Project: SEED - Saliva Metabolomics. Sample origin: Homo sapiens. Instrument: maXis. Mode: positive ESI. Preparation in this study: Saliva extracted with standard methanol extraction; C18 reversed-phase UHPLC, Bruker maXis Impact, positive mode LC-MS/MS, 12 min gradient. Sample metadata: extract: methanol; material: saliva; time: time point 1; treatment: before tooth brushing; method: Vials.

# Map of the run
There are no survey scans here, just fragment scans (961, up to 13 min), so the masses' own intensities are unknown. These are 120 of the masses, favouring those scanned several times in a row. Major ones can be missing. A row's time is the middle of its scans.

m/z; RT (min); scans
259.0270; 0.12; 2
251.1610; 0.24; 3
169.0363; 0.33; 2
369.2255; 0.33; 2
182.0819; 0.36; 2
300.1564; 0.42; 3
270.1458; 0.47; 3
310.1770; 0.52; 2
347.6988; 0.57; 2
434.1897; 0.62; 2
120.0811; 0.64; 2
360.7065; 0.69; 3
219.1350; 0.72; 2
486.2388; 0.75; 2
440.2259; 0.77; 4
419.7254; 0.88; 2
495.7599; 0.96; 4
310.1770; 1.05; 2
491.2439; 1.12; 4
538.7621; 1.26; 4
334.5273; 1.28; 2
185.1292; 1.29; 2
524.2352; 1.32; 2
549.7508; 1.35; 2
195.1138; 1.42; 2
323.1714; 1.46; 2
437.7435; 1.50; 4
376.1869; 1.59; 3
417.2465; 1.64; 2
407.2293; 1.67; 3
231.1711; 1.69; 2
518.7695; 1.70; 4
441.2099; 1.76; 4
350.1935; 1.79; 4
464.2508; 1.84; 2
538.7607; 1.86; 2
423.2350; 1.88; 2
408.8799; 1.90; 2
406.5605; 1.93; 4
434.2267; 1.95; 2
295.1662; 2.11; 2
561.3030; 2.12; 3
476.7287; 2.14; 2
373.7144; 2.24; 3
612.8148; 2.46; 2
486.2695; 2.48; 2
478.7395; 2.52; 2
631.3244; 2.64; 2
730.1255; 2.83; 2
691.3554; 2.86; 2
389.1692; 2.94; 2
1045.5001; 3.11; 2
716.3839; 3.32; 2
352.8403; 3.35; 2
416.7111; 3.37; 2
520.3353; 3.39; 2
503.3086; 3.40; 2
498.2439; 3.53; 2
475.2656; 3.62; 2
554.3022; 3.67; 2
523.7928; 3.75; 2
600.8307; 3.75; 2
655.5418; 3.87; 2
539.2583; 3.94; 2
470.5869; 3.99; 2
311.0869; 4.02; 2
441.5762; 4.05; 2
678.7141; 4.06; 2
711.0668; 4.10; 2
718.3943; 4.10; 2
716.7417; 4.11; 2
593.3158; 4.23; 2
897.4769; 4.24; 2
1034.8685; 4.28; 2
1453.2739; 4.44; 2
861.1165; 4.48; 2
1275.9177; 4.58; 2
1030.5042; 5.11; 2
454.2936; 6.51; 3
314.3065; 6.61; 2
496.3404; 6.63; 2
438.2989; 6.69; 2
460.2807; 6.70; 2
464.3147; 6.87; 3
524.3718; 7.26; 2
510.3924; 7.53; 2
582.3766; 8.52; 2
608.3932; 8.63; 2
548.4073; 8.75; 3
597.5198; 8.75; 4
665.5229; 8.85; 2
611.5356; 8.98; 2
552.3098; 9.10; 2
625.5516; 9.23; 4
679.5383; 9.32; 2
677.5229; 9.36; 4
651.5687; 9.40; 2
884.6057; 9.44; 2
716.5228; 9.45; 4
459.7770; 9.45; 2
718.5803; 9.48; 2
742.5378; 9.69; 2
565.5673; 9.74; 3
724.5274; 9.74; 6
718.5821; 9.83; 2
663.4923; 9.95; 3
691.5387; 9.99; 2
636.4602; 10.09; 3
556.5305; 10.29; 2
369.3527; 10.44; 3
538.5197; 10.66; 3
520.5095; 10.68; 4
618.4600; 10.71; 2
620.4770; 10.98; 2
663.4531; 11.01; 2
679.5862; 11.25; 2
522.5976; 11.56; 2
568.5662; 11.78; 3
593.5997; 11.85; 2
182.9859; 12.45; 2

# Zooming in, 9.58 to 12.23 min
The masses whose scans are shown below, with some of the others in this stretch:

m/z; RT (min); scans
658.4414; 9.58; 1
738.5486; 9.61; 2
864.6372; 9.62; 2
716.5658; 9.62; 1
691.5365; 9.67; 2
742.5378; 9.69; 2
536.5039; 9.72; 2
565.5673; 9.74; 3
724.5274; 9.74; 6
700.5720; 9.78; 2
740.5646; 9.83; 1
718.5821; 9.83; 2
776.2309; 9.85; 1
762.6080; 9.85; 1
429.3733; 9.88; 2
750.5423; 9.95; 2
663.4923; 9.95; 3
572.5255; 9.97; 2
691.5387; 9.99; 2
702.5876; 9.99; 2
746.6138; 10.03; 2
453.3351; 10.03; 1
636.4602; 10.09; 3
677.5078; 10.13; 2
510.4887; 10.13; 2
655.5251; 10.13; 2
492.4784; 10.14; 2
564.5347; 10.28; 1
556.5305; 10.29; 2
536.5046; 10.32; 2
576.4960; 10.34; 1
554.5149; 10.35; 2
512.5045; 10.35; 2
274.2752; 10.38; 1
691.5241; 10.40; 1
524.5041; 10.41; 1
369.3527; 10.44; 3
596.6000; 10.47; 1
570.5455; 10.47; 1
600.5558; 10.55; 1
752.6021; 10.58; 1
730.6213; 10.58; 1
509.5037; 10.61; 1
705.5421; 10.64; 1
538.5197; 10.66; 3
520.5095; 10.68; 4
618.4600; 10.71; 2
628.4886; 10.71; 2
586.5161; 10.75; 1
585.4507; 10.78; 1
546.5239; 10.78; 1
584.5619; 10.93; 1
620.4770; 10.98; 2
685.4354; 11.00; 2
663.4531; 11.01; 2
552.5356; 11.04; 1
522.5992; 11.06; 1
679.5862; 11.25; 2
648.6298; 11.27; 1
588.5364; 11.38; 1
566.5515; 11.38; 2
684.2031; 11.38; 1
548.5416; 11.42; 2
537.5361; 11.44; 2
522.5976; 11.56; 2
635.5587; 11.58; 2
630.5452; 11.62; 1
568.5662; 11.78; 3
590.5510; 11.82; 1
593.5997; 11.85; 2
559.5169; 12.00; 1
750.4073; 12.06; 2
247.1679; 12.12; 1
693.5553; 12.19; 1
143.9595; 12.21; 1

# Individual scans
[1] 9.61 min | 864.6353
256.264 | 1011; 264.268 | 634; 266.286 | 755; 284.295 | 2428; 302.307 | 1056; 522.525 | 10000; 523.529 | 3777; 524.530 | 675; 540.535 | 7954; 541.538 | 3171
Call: A weak lead: Hex2Cer 34:0;O2, C46H89NO13, [M+H]+. Estimated probability 0.63.
Assigned peaks:
  256.264 = C16H34NO+
  264.268 = C18H34N+
  266.286 = C18H36N+
  284.295 = C18H38NO+
  302.307 = C18H40NO2+
  522.525 = C34H68NO2+
  540.535 = C34H70NO3+

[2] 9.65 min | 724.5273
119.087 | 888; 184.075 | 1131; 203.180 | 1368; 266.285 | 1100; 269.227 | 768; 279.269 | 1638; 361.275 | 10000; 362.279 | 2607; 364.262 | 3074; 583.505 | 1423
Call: Composition C41H75NO7P+; not identified further. Estimated probability 1.00. Class: Glycerophospholipids.
Assigned peaks:
  119.087 = C9H11+
  203.180 = C15H23+
  266.285 = C18H36N+
  269.227 = C20H29+
  279.269 = C19H35O+
  361.275 = C23H37O3+

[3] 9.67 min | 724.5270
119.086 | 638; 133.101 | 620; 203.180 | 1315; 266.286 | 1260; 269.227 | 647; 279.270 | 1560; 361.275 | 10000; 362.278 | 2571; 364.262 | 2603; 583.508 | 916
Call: A weak lead: PE O-36:5, C41H74NO7P, [M+H]+. Estimated probability 0.55.
Assigned peaks:
  119.086 = C9H11+
  133.101 = C10H13+
  203.180 = C15H23+
  266.286 = C18H36N+
  269.227 = C20H29+
  279.270 = C19H35O+
  361.275 = C23H37O3+
  583.508 = C39H67O3+

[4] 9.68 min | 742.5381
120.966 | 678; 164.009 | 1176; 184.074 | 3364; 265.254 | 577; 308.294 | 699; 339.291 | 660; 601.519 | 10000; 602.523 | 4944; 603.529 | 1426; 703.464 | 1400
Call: Composition C41H77NO8P+; not identified further. Estimated probability 0.99. Class: Glycerophospholipids.
Assigned peaks:
  184.074 = C5H15NO4P+
  265.254 = C18H33O+
  308.294 = C20H38NO+
  339.291 = C21H39O3+
  601.519 = C39H69O4+

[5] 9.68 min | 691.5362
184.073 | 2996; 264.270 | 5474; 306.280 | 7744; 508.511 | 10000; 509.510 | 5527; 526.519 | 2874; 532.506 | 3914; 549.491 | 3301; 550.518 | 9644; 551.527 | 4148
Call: Best ion formula, uncertain: C37H76N2O7P+. This scan alone may not settle the call. Estimated probability 0.84.
Assigned peaks:
  184.073 = C5H15NO4P+
  264.270 = C18H34N+
  306.280 = C20H36NO+
  508.511 = C33H66NO2+
  526.519 = C33H68NO3+
  550.518 = C35H68NO3+

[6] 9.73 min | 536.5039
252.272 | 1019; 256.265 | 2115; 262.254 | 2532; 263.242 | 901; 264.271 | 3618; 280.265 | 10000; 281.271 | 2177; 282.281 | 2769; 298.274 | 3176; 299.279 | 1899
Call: Lipid: Cer 34:2;O2 (C34H65NO3, [M+H]+). Sum composition; the individual chains are not resolved.
Assigned peaks:
  256.265 = C16H34NO+
  262.254 = C18H32N+
  264.271 = C18H34N+
  280.265 = C18H34NO+
  282.281 = C18H36NO+
  298.274 = C18H36NO2+

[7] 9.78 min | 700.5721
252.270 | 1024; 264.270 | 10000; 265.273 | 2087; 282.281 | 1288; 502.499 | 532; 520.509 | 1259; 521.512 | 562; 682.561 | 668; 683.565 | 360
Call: HexCer 18:1;O2/16:0, C40H77NO8, [M+H]+; hexosylceramide by its class-specific fragments.
Assigned peaks:
  252.270 = C17H34N+
  264.270 = C18H34N+
  282.281 = C18H36NO+
  502.499 = C34H64NO+
  520.509 = C34H66NO2+
  682.561 = C40H76NO7+

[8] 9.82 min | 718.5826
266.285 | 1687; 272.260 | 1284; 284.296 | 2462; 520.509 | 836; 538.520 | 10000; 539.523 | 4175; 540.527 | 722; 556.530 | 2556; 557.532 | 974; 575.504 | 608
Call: Probably HexCer 34:0;O3, C40H79NO9, as [M+H]+. Estimated probability 0.77.
Assigned peaks:
  266.285 = C18H36N+
  272.260 = C16H34NO2+
  284.296 = C18H38NO+
  520.509 = C34H66NO2+
  538.520 = C34H68NO3+
  556.530 = C34H70NO4+
  575.504 = C37H67O4+

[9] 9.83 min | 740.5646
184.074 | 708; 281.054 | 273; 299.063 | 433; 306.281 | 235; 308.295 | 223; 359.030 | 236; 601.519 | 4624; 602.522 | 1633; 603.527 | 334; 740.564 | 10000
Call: Comes out with scan 8, and the two masses fit one molecule, C40H79NO9, as [M+H]+ there and [M+Na]+ here. From this scan alone: A weak lead: PC O-34:4, C42H78NO7P, [M+H]+. This scan alone may not settle the call. Estimated probability 0.67.
Assigned peaks:
  184.074 = C5H15NO4P+
  306.281 = C20H36NO+
  308.295 = C20H38NO+
  601.519 = C39H69O4+
  740.564 = precursor

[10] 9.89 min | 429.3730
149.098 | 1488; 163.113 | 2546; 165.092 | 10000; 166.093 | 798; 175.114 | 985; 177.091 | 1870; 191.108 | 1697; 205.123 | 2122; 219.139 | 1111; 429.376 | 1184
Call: Composition C29H49O2+; not identified further. Estimated probability 0.98. Class: Prenol lipids.
Assigned peaks:
  149.098 = C10H13O+
  163.113 = C11H15O+
  165.092 = C10H13O2+
  175.114 = C12H15O+
  177.091 = C11H13O2+
  191.108 = C12H15O2+
  205.123 = C13H17O2+
  219.139 = C14H19O2+
  429.376 = precursor
Possible structures for C29H48O2 [M+H]+ (probability):
  26% Cc1c(C)c2c(c(C)c1O)CCC(C)(C=CCC(C)CCCC(C)CCCC(C)C)O2
  74% other

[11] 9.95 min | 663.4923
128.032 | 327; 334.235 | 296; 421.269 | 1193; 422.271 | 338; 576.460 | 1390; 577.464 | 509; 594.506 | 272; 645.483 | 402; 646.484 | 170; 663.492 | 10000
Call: [M+Na]+ of C36H68N2O7; a weak lead is Topostin D (D640), CCCCCCCCCCCCCC(CC(=O)NCC(=O)NC(CO)C(=O)O)OC(=O)CCCCCCCCCCCC(C)C or something close to it. Estimated probability 0.52. Class: Carboxylic acids and derivatives.
Assigned peaks:
  128.032 = C3H7NNaO3+
  334.235 = C18H33NNaO3+
  421.269 = C21H38N2NaO5+
  645.483 = C36H66N2NaO6+
  663.492 = precursor

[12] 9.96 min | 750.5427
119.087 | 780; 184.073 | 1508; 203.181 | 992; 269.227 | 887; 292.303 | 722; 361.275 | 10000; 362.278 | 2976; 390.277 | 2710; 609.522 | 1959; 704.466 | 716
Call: Composition C43H77NO7P+; not identified further. Estimated probability 1.00. Class: Glycerophospholipids.
Assigned peaks:
  119.087 = C9H11+
  184.073 = C5H15NO4P+
  203.181 = C15H23+
  269.227 = C20H29+
  292.303 = C20H38N+
  361.275 = C23H37O3+
  390.277 = C20H41NO4P+

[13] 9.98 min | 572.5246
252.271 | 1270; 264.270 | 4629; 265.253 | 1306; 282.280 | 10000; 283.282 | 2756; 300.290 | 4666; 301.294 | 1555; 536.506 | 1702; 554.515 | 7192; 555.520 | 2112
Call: Likely formula C34H69NO5 ([M+H]+, ion C34H70NO5+). Estimated probability 0.98.
Assigned peaks:
  252.271 = C17H34N+
  264.270 = C18H34N+
  265.253 = C18H33O+
  282.280 = C18H36NO+
  300.290 = C18H38NO2+
  536.506 = C34H66NO3+
  554.515 = C34H68NO4+

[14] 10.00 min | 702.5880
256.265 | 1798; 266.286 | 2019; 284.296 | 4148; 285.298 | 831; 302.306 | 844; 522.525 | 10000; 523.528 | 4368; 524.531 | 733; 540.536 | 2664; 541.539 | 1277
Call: C40H79NO8, [M+H]+: HexCer 34:0;O2 or an isomer (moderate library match).
Assigned peaks:
  256.265 = C16H34NO+
  266.286 = C18H36N+
  284.296 = C18H38NO+
  522.525 = C34H68NO2+
  540.536 = C34H70NO3+

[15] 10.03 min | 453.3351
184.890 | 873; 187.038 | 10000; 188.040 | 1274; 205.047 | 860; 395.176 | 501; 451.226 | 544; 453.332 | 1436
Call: Best ion formula, uncertain: C28H46NaO3+. Estimated probability 0.58.
Assigned peaks:
  187.038 = C9H8NaO3+
  453.332 = precursor
Possible structures for C28H46O3 [M+Na]+ (probability):
  11% Cc1c(O)cc2c(c1C=O)OC(C)(CCCC(C)CCCC(C)CCCC(C)C)CC2
  10% Cc1cc(O)c(C=O)c2c1OC(C)(CCCC(C)CCCC(C)CCCC(C)C)CC2
  6% CC(=O)c1c(O)ccc2c1OC(C)(CCCC(C)CCCC(C)CCCC(C)C)CC2
  4% CC(=O)c1cc2c(cc1O)OC(C)(CCCC(C)CCCC(C)CCCC(C)C)CC2
  69% other

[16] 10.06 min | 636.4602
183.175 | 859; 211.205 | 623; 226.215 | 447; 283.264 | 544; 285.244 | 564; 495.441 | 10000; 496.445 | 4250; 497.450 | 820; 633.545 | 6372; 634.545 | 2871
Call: Level 3: PE 28:0 | C33H66NO8P | [M+H]+. Only the total of carbons and double bonds is known.
Assigned peaks:
  183.175 = C12H23O+
  211.205 = C14H27O+
  283.264 = C18H35O2+
  285.244 = C17H33O3+
  495.441 = C31H59O4+

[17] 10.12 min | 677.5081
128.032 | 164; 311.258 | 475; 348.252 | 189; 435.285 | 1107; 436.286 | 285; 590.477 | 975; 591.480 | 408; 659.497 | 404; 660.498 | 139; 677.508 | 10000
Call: Likely formula C37H70N2O7 ([M+Na]+, ion C37H70N2NaO7+). Estimated probability 0.98. Class: Carboxylic acids and derivatives.
Assigned peaks:
  128.032 = C3H7NNaO3+
  435.285 = C22H40N2NaO5+
  659.497 = C37H68N2NaO6+
  677.508 = precursor
Possible structures for C37H70N2O7 [M+Na]+ (probability):
  48% CC(C)CCCCCCCCCCCC(=O)OC(CCCCCCCCCCCC(C)C)CC(=O)NCC(=O)NC(CO)C(=O)O
  7% NAGlySer 15:0/17:0, CCCCCCCCCCCCCCC(=O)OC(CCCCCCCC)CCCCCCCC(=O)NCC(=O)NC(CO)C(=O)O
  5% CCCC(C)CCCCCCCCCC(CC(=O)NCC(=O)NC(CO)C(=O)O)OC(=O)CCCCCCCCCCCC(C)C
  40% other

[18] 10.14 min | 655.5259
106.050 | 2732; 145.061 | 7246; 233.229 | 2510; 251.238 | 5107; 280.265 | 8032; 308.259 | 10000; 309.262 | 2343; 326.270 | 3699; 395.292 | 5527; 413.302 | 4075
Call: Appears at about the same time as scan 17, and together they fit one molecule, C37H70N2O7, as [M+Na]+ there and [M+H]+ here. That would make the ion C37H71N2O7+.
Assigned peaks:
  106.050 = C3H8NO3+
  145.061 = C5H9N2O3+
  233.229 = C17H29+
  251.238 = C17H31O+
  280.265 = C18H34NO+
  308.259 = C19H34NO2+
  326.270 = C19H36NO3+
  395.292 = C22H39N2O4+
  413.302 = C22H41N2O5+
Possible structures for C37H70N2O7 [M+H]+ (probability):
  49% CC(C)CCCCCCCCCCCC(=O)OC(CCCCCCCCCCCC(C)C)CC(=O)NCC(=O)NC(CO)C(=O)O
  5% NAGlySer 15:0/17:0, CCCCCCCCCCCCCCC(=O)OC(CCCCCCCC)CCCCCCCC(=O)NCC(=O)NC(CO)C(=O)O
  46% other

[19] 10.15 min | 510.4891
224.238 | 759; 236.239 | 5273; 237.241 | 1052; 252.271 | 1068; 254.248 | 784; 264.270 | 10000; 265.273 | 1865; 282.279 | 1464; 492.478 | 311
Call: Level 3: Cer 32:1;O2 | C32H63NO3 | [M+H]+. Only the total of carbons and double bonds is known.
Assigned peaks:
  224.238 = C15H30N+
  236.239 = C16H30N+
  252.271 = C17H34N+
  254.248 = C16H32NO+
  264.270 = C18H34N+
  282.279 = C18H36NO+

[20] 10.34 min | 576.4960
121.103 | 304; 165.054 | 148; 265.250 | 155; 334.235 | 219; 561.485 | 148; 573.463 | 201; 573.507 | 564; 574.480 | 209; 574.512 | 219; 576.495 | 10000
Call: Composition C34H67NNaO4+; not identified further. Another ion of the same compound would help confirm this.

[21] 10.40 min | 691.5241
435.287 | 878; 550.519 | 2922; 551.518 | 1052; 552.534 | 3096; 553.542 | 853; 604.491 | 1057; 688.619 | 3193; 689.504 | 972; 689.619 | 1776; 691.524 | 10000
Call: Composition C38H72N2NaO7+; not identified further. Another ion of the same compound would help confirm this. Estimated probability 0.92.
Assigned peaks:
  435.287 = C22H40N2NaO5+
  552.534 = C35H70NO3+
  604.491 = C35H67NNaO5+
  691.524 = precursor

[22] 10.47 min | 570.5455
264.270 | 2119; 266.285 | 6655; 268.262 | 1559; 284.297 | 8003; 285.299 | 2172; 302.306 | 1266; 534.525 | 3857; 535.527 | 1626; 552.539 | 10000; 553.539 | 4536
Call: A weak lead: Cer 35:0;O3, C35H71NO4, [M+H]+. Estimated probability 0.50.
Assigned peaks:
  264.270 = C18H34N+
  266.285 = C18H36N+
  268.262 = C17H34NO+
  284.297 = C18H38NO+
  302.306 = C18H40NO2+
  534.525 = C35H68NO2+
  552.539 = C35H70NO3+

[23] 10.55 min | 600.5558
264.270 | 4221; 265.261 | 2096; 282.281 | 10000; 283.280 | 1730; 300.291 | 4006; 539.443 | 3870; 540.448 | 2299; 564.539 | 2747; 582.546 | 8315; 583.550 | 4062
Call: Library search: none. Ranked ion formulas (unconfirmed): C36H74NO5+, score 0.96. Top candidate: [M+H]+ of C36H73NO5. Under C36H74NO5+: assigned product ions: 582.546 C36H72NO4+, 564.539 C36H70NO3+, 300.291 C18H38NO2+, 282.281 C18H36NO+, 264.270 C18H34N+. Precursor loses H2O to 582.546, 2 H2O to 564.539.

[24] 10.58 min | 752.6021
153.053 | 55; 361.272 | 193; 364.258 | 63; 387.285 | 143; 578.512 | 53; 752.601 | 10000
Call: A weak lead: HexCer 36:0;O2, C42H83NO8, [M+Na]+. Another ion of the same compound would help confirm this. Estimated probability 0.50.
Assigned peaks:
  153.053 = C6H10NaO3+
  752.601 = precursor

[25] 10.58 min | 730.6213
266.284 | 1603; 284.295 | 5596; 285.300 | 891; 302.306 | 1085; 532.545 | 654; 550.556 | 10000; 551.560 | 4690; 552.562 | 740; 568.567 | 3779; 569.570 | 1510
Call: Appears at about the same time as scan 24, and the two masses fit one molecule, C42H83NO8, as [M+Na]+ there and [M+H]+ here. Probably HexCer 36:0;O2, C42H83NO8, as [M+H]+. Estimated probability 0.84.
Assigned peaks:
  266.284 = C18H36N+
  284.295 = C18H38NO+
  302.306 = C18H40NO2+
  532.545 = C36H70NO+
  550.556 = C36H72NO2+
  568.567 = C36H74NO3+

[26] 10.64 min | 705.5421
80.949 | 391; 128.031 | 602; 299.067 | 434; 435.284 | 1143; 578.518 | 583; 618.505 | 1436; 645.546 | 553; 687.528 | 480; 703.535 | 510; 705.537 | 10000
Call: Likely formula C39H74N2O7 ([M+Na]+, ion C39H74N2NaO7+). Estimated probability 0.83. Class: Carboxylic acids and derivatives. This scan alone may not settle the call.
Assigned peaks:
  128.031 = C3H7NNaO3+
  435.284 = C22H40N2NaO5+
  618.505 = C36H69NNaO5+
  687.528 = C39H72N2NaO6+
Possible structures for C39H74N2O7 [M+Na]+ (probability):
  22% CC(C)CCCCCCCCCCCCCC(=O)OC(CCCCCCCCCCCC(C)C)CC(=O)NCC(=O)NC(CO)C(=O)O
  17% CCCCCCCCCCCCCCCCC(=O)OC(CCCCCCCC)CCCCCCCC(=O)NCC(=O)NC(CO)C(=O)O
  61% other

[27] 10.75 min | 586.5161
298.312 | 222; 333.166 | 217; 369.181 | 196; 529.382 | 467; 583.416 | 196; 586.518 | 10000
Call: Composition C36H69NNaO3+; not identified further. Another ion of the same compound would help confirm this.

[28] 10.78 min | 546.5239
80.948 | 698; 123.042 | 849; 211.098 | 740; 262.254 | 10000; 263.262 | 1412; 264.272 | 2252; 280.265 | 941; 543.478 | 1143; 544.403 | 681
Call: A weak lead: Cer 36:2;O2, C36H69NO3, [M+H-H2O]+. Another ion of the same compound would help confirm this. Estimated probability 0.56.
Assigned peaks:
  262.254 = C18H32N+
  280.265 = C18H34NO+

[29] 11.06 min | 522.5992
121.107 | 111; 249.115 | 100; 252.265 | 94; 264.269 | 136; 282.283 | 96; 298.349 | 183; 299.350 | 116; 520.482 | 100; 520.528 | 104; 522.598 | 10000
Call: Best ion formula, uncertain: C36H76N+.

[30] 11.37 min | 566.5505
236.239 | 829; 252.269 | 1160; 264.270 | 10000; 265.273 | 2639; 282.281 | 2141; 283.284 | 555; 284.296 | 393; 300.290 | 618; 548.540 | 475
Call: ceramide; Cer 18:1;O2/18:0; C36H71NO3; [M+H]+.
Assigned peaks:
  236.239 = C16H30N+
  252.269 = C17H34N+
  264.270 = C18H34N+
  282.281 = C18H36NO+
  300.290 = C18H38NO2+
  548.540 = C36H70NO2+

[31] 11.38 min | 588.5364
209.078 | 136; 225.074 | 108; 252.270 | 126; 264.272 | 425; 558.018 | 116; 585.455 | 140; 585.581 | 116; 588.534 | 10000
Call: Comes out with scan 30, and together they fit one molecule, C36H71NO3, as [M+H]+ there and [M+Na]+ here. So this ion is probably C36H71NNaO3+.

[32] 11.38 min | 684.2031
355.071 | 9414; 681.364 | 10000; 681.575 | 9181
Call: Likely siloxane background ion. This scan alone may not settle the call. Estimated probability 0.93.

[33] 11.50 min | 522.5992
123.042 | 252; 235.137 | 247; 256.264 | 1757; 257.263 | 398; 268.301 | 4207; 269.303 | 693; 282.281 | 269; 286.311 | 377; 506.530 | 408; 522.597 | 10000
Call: Best ion formula, uncertain: C36H76N+. This scan alone may not settle the call. Estimated probability 0.84.
Assigned peaks:
  268.301 = C18H38N+
  522.597 = precursor

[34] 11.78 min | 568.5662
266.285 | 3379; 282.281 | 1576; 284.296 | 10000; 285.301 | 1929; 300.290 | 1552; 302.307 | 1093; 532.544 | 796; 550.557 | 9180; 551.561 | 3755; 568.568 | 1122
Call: [M+H]+ of C36H73NO3. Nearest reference: Cer 36:0;O2; the fit is partial. Sum composition; the individual chains are not resolved. Belongs to ceramide.
Assigned peaks:
  266.285 = C18H36N+
  284.296 = C18H38NO+
  302.307 = C18H40NO2+
  532.544 = C36H70NO+
  550.557 = C36H72NO2+
  568.568 = precursor

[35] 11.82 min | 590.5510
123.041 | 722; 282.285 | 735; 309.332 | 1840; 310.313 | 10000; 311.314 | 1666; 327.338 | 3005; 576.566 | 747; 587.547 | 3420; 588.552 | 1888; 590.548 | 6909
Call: Appears at about the same time as scan 34, and the two masses fit one molecule, C36H73NO3, as [M+H]+ there and [M+Na]+ here. The ion is then C36H73NNaO3+.

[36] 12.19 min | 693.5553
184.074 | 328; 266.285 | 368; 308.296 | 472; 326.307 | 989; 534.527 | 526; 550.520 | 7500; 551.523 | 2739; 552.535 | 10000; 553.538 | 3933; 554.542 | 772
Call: A weak lead: PE-Cer 35:0;O3, C37H77N2O7P, [M+H]+. Estimated probability 0.98.
Assigned peaks:
  308.296 = C20H38NO+
  326.307 = C20H40NO2+
  534.527 = C35H68NO2+
  550.520 = C35H68NO3+
  552.535 = C35H70NO3+

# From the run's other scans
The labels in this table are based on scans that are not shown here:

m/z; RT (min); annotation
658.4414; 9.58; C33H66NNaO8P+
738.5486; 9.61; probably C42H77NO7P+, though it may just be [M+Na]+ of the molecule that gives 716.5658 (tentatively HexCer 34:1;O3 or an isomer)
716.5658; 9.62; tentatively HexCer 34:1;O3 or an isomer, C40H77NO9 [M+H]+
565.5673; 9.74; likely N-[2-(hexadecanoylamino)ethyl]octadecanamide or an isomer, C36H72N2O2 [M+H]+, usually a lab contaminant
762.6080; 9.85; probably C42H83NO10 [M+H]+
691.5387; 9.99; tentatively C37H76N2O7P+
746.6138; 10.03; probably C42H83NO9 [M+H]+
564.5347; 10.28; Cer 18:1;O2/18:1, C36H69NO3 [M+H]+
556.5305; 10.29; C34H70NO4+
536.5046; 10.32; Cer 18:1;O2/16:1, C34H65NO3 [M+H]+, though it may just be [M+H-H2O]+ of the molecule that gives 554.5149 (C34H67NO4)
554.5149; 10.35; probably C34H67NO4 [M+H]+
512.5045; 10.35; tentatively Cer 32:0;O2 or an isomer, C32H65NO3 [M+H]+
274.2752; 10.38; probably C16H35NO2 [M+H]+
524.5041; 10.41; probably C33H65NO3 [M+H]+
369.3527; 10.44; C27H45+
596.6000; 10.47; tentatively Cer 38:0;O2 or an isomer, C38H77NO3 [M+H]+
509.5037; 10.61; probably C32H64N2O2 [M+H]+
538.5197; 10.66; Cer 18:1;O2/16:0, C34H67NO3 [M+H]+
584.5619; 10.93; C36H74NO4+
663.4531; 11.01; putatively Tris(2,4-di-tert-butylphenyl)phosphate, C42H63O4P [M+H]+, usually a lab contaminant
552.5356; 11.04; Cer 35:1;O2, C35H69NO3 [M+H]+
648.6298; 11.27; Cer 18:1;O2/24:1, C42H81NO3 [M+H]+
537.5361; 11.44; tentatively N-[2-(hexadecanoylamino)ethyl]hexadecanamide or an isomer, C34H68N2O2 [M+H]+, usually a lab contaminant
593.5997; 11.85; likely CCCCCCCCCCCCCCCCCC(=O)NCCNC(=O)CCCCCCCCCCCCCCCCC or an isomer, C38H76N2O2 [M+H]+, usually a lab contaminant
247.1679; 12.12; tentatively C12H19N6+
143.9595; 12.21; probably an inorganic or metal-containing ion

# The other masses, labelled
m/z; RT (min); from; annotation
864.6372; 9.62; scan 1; tentatively Hex2Cer 34:0;O2, C46H89NO13 [M+H]+
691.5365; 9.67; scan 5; tentatively C37H76N2O7P+
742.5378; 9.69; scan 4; C41H77NO8P+
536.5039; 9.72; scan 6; Cer 34:2;O2, C34H65NO3 [M+H]+
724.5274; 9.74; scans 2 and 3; tentatively PE O-36:5, C41H74NO7P [M+H]+
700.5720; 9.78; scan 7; HexCer 18:1;O2/16:0, C40H77NO8 [M+H]+
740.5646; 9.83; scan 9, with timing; tentatively PC O-34:4, C42H78NO7P [M+H]+, though it may just be [M+Na]+ of the molecule that gives 718.5821 (likely HexCer 34:0;O3)
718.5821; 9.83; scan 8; likely HexCer 34:0;O3, C40H79NO9 [M+H]+
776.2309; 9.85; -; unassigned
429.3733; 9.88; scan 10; C29H49O2+
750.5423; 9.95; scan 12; C43H77NO7P+
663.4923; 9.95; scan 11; tentatively Topostin D (D640) or an isomer, C36H68N2O7 [M+Na]+
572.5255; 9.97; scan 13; probably C34H69NO5 [M+H]+
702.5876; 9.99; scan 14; tentatively HexCer 34:0;O2 or an isomer, C40H79NO8 [M+H]+
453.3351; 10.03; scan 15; tentatively C28H46NaO3+
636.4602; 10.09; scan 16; PE 28:0, C33H66NO8P [M+H]+
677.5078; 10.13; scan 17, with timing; probably [M+Na]+ of the molecule that gives 655.5251 (C37H70N2O7)
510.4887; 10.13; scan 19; Cer 32:1;O2, C32H63NO3 [M+H]+
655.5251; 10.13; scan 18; probably C37H70N2O7 [M+H]+
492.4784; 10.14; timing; probably [M+H-H2O]+ of the molecule that gives 510.4887 (Cer 32:1;O2)
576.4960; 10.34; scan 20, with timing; probably [M+Na]+ of the molecule that gives 554.5149 (C34H67NO4)
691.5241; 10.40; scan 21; probably C38H72N2NaO7+
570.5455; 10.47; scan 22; tentatively Cer 35:0;O3, C35H71NO4 [M+H]+
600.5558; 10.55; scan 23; unassigned
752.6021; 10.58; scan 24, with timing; probably [M+Na]+ of the molecule that gives 730.6213 (likely HexCer 36:0;O2)
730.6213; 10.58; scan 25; likely HexCer 36:0;O2, C42H83NO8 [M+H]+
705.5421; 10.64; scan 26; probably C39H74N2O7 [M+Na]+
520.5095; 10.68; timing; probably [M+H-H2O]+ of the molecule that gives 538.5197 (Cer 18:1;O2/16:0)
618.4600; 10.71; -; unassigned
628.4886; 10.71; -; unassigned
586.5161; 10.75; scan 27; probably C36H69NNaO3+
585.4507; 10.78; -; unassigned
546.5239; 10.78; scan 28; tentatively Cer 36:2;O2, C36H69NO3 [M+H-H2O]+
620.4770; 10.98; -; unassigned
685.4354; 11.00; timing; probably [M+Na]+ of the molecule that gives 663.4531 (putatively Tris(2,4-di-tert-butylphenyl)phosphate), usually a lab contaminant
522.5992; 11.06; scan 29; tentatively C36H76N+
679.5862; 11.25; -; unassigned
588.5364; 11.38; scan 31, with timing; probably [M+Na]+ of the molecule that gives 566.5515 (Cer 18:1;O2/18:0)
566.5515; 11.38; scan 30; Cer 18:1;O2/18:0, C36H71NO3 [M+H]+
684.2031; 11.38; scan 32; probably a siloxane background ion
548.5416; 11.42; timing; probably [M+H-H2O]+ of the molecule that gives 566.5515 (Cer 18:1;O2/18:0)
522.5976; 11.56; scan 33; tentatively C36H76N+
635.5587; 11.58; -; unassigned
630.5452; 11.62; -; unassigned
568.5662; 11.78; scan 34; tentatively Cer 36:0;O2 or an isomer, C36H73NO3 [M+H]+
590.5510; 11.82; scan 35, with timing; probably [M+Na]+ of the molecule that gives 568.5662 (tentatively Cer 36:0;O2 or an isomer)
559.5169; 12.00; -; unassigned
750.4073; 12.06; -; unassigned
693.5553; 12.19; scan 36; tentatively PE-Cer 35:0;O3, C37H77N2O7P [M+H]+

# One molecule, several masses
- At 10.13 min, 2 masses probably come from one molecule, Cer 32:1;O2 (C32H63NO3): 510.4887 [M+H]+ and 492.4784 [M+H-H2O]+.
- At 10.13 min, 2 masses probably come from one molecule, C37H70N2O7: 655.5251 [M+H]+ and 677.5078 [M+Na]+.
- At 10.35 min, 2 masses probably come from one molecule, C34H67NO4: 554.5149 [M+H]+ and 576.4960 [M+Na]+.
- At 10.58 min, 2 masses probably come from one molecule, likely HexCer 36:0;O2 (C42H83NO8): 730.6213 [M+H]+ and 752.6021 [M+Na]+.
- At 10.66 min, 2 masses probably come from one molecule, Cer 18:1;O2/16:0 (C34H67NO3): 538.5197 [M+H]+ and 520.5095 [M+H-H2O]+.
- At 11.01 min, 2 masses probably come from one molecule, putatively Tris(2,4-di-tert-butylphenyl)phosphate (C42H63O4P), usually a lab contaminant: 663.4531 [M+H]+ and 685.4354 [M+Na]+.
- At 11.38 min, 3 masses probably come from one molecule, Cer 18:1;O2/18:0 (C36H71NO3): 566.5515 [M+H]+, 588.5364 [M+Na]+ and 548.5416 [M+H-H2O]+.
- At 11.78 min, 2 masses probably come from one molecule, tentatively Cer 36:0;O2 or an isomer (C36H73NO3): 568.5662 [M+H]+ and 590.5510 [M+Na]+.